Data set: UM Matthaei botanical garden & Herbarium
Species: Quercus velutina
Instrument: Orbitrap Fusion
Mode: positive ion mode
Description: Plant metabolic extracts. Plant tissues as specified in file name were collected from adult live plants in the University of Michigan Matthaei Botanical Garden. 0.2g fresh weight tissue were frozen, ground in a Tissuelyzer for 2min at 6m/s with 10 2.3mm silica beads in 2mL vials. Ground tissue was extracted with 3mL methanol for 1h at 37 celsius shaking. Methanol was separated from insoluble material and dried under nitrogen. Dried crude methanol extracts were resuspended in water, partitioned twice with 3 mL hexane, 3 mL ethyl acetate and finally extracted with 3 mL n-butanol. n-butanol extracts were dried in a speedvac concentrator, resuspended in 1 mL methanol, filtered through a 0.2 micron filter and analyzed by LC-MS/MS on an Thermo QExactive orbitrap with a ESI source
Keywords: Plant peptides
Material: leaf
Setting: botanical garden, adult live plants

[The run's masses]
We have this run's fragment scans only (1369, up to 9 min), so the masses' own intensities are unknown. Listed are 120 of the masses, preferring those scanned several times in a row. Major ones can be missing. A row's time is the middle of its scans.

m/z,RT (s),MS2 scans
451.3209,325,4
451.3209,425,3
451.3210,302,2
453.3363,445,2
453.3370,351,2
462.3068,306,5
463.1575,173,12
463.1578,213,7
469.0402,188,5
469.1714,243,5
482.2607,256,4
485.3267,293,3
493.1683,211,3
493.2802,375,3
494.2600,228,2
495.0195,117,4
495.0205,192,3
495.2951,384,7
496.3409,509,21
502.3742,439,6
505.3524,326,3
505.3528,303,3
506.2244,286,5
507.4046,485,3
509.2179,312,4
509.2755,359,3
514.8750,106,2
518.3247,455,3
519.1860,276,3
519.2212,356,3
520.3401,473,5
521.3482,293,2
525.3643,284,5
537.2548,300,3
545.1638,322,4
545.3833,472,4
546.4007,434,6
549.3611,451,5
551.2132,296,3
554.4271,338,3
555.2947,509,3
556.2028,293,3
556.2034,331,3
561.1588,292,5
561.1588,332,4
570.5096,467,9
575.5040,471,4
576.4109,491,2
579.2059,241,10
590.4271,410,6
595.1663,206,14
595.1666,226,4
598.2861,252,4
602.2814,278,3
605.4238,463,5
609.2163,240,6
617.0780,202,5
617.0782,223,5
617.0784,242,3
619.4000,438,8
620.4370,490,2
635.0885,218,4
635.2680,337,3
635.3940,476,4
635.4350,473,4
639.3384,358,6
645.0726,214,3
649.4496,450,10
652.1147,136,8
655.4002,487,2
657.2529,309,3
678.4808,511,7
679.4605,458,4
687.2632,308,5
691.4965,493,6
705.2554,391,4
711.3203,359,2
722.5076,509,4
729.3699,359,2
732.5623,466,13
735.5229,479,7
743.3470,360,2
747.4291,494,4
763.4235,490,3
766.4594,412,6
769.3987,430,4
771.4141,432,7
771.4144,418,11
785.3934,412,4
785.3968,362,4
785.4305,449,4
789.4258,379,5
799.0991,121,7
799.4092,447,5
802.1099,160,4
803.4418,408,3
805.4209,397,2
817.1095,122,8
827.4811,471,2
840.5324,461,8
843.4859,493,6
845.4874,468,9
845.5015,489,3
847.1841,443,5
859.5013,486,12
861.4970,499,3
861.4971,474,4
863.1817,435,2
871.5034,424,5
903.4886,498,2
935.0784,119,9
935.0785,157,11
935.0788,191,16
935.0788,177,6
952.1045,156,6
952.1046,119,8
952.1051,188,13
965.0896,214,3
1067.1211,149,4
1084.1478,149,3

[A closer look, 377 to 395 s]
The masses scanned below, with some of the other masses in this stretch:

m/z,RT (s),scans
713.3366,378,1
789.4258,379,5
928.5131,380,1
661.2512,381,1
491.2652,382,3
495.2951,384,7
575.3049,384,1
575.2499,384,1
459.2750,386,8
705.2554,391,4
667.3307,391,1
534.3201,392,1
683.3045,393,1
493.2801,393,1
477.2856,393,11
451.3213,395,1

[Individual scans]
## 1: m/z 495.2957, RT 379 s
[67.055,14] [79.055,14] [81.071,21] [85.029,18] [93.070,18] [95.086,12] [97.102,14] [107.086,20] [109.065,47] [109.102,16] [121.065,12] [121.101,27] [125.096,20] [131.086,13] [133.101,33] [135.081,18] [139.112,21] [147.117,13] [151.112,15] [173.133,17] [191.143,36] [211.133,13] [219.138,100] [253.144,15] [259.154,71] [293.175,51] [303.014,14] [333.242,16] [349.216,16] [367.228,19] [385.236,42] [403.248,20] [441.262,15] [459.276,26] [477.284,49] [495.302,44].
Assigned ions: 477.284 C27H41O7+, 293.175 C17H25O4+, 259.154 C13H23O5+, 219.138 C14H19O2+. Ion formula C27H43O8+; adduct and structure open.

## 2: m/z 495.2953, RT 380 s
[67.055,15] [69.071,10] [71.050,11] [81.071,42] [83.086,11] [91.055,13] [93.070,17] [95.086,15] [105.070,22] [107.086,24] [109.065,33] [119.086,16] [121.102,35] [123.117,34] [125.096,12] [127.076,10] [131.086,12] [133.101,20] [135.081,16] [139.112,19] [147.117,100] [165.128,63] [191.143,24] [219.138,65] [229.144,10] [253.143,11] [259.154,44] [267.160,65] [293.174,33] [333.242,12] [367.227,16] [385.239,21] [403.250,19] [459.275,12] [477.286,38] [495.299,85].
Fragments: 219.138 C14H19O2+, 147.117 C11H15+. Ion formula C27H43O8+; adduct and structure open.

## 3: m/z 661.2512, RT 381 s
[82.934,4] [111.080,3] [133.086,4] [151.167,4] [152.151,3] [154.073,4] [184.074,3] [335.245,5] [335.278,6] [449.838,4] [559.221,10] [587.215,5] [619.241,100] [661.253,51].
Mass differences fit C2H2O to 619.241. Best ion formula, uncertain: C33H41O14+. A better scan would help confirm this.

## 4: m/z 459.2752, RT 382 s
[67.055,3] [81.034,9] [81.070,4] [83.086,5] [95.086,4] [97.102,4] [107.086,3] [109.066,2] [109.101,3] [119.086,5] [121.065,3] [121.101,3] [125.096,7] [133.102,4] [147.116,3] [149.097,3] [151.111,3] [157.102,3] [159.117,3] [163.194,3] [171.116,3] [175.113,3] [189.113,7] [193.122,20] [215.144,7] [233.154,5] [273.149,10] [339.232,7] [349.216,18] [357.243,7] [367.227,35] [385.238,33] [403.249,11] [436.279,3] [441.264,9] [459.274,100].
Peaks explained: 385.238 C24H33O4+, 367.227 C24H31O3+. Ion formula C27H39O6+; adduct and structure open.

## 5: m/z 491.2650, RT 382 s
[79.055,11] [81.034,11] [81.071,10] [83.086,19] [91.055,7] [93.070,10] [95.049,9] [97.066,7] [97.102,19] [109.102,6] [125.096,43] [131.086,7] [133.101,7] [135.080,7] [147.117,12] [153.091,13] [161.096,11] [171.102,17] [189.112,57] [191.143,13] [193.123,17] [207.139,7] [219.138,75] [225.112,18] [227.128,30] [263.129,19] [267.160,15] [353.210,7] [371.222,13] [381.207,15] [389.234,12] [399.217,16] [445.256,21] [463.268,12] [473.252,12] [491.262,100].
Fragment formulas: 263.129 C15H19O4+, 227.128 C12H19O4+, 219.138 C14H19O2+, 189.112 C9H17O4+, 125.096 C8H13O+, 83.086 C6H11+. Best ion formula, uncertain: C27H39O8+.

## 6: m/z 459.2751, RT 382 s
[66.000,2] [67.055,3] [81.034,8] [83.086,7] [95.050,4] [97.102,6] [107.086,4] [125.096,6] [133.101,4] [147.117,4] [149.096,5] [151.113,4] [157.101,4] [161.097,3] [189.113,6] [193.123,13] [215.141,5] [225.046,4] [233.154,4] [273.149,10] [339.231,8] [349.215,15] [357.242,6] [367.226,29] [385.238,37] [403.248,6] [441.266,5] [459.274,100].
Peaks explained: 385.238 C24H33O4+, 367.226 C24H31O3+. Ion formula C27H39O6+; adduct and structure open.

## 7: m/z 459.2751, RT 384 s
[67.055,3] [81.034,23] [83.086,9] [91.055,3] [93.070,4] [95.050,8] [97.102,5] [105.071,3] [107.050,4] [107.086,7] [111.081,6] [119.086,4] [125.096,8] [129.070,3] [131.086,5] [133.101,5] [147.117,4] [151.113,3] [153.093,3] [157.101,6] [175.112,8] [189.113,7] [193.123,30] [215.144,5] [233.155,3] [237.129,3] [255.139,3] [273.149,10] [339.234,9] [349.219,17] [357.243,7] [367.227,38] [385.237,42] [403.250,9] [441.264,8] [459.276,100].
Fragment formulas: 385.237 C24H33O4+, 367.227 C24H31O3+, 349.219 C24H29O2+, 273.149 C17H21O3+, 193.123 C12H17O2+, 81.034 C5H5O+. Ion formula C27H39O6+; adduct and structure open.

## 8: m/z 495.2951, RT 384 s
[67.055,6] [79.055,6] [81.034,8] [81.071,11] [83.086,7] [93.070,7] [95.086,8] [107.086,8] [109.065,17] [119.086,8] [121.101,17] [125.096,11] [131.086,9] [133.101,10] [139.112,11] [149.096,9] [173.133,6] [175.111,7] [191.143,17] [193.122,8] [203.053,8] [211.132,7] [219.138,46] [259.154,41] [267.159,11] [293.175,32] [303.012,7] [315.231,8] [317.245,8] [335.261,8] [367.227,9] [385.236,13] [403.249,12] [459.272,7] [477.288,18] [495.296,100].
Fragments: 293.175 C17H25O4+, 259.154 C13H23O5+, 219.138 C14H19O2+. Ion formula C27H43O8+; adduct and structure open.

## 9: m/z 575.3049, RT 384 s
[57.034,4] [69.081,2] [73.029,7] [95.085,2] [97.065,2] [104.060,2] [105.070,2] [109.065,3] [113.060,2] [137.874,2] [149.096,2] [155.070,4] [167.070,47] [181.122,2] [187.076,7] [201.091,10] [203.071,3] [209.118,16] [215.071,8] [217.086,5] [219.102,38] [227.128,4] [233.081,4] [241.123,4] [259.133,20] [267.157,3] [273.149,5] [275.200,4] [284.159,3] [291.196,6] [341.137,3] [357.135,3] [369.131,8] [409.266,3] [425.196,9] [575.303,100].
Fragments with one fitting formula: 113.060 C6H9O2+, 109.065 C7H9O+, 73.029 C3H5O2+, 57.034 C3H5O+.

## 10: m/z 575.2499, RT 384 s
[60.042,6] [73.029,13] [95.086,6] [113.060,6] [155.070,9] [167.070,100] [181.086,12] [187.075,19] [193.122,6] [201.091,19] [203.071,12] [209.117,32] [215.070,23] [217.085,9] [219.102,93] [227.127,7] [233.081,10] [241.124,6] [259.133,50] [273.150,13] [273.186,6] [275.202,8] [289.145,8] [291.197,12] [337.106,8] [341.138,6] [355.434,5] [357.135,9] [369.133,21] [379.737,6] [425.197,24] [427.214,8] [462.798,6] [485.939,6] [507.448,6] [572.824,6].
Fragment formulas: 219.102 C13H15O3+, 167.070 C9H11O3+. Best ion formula, uncertain: C30H39O11+.

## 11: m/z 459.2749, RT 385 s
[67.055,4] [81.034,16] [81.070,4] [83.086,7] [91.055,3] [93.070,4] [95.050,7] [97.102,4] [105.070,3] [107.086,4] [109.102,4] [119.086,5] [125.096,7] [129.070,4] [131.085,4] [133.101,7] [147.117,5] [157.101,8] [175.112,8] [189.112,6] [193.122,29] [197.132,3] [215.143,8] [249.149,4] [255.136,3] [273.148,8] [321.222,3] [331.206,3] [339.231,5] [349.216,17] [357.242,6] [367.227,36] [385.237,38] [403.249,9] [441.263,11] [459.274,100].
Assigned ions: 385.237 C24H33O4+, 367.227 C24H31O3+, 349.216 C24H29O2+, 193.122 C12H17O2+. Ion formula C27H39O6+; adduct and structure open.

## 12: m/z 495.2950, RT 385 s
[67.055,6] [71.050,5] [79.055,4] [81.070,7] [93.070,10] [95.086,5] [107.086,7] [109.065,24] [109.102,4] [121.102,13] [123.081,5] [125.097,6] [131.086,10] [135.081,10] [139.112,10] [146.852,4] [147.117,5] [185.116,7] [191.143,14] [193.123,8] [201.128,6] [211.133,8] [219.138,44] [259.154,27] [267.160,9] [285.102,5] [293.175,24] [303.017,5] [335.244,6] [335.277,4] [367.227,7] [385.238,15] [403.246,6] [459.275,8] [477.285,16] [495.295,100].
Assigned ions: 259.154 C13H23O5+, 219.138 C14H19O2+, 109.065 C7H9O+. Ion formula C27H43O8+; adduct and structure open.

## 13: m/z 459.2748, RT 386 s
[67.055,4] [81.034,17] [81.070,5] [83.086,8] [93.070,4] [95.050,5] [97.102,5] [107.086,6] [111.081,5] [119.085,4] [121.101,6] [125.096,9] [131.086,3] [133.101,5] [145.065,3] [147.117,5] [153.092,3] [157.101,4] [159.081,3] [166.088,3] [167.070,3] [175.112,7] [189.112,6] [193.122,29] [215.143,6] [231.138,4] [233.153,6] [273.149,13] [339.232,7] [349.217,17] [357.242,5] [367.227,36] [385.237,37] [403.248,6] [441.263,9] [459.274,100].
Fragments: 385.237 C24H33O4+, 367.227 C24H31O3+, 193.122 C12H17O2+. Ion formula C27H39O6+; adduct and structure open.

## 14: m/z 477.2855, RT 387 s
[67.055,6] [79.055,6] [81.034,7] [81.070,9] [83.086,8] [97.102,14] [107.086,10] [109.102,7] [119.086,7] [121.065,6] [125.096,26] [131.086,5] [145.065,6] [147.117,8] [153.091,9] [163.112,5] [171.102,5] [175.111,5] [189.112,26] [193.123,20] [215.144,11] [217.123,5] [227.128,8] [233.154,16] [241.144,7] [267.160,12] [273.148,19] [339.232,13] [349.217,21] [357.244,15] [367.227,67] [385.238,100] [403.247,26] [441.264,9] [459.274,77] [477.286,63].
Fragments: 459.274 C27H39O6+, 385.238 C24H33O4+. Ion formula C27H41O7+; adduct and structure open.

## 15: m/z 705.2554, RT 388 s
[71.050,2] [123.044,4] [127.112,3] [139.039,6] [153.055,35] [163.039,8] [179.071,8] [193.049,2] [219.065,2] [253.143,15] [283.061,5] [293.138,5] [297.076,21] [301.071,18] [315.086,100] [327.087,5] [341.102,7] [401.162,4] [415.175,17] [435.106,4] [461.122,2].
Fragments: 415.175 C23H27O7+, 315.086 C17H15O6+, 301.071 C16H13O6+, 297.076 C17H13O5+, 253.143 C14H21O4+, 153.055 C8H9O3+. Best ion formula, uncertain: C38H41O13+.

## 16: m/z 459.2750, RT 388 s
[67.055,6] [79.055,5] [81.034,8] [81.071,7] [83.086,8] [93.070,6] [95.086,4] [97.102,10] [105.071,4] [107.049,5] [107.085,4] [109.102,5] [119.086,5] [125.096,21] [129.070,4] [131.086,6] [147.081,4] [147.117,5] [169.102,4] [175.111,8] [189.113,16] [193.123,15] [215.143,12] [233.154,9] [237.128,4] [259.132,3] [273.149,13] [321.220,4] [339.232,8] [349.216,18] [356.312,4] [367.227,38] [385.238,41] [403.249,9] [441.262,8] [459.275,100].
Fragments: 385.238 C24H33O4+, 367.227 C24H31O3+, 125.096 C8H13O+. Ion formula C27H39O6+; adduct and structure open.

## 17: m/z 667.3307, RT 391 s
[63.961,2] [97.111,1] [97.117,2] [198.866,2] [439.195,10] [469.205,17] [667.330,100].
Ion formula C32H52NaO13+; adduct and structure open. A better scan would help confirm this.

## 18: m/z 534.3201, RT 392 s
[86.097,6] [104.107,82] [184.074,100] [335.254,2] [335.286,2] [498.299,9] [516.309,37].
Mass differences fit H2O to 516.309. Fragments: 516.309 C26H47NO7P+, 498.299 C26H45NO6P+, 184.074 C5H15NO4P+, 104.107 C5H14NO+. Likely the lipid PC 18:2 (C26H48NO8P, [M+H]+).

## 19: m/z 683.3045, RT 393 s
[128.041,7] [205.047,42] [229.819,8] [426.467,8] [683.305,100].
Best ion formula, uncertain: C35H48NaO12+. Likely class: Prenol lipids.

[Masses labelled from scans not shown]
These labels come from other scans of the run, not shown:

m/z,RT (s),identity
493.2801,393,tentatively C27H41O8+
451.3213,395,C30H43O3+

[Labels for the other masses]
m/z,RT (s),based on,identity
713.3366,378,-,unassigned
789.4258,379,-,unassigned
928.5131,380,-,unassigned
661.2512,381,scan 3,tentatively C33H41O14+
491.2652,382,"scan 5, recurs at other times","tentatively C27H39O8+ (perhaps background, or a peak's tail)"
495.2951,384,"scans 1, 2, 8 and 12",C27H43O8+
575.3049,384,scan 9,unassigned
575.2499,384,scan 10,tentatively C30H39O11+
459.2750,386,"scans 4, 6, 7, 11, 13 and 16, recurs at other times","C27H39O6+ (perhaps background, or a peak's tail)"
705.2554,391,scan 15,tentatively C38H41O13+
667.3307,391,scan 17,probably C32H52NaO13+
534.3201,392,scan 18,"likely PC 18:2, C26H48NO8P [M+H]+"
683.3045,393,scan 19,tentatively C35H48NaO12+
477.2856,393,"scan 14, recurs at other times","C27H41O7+ (perhaps background, or a peak's tail)"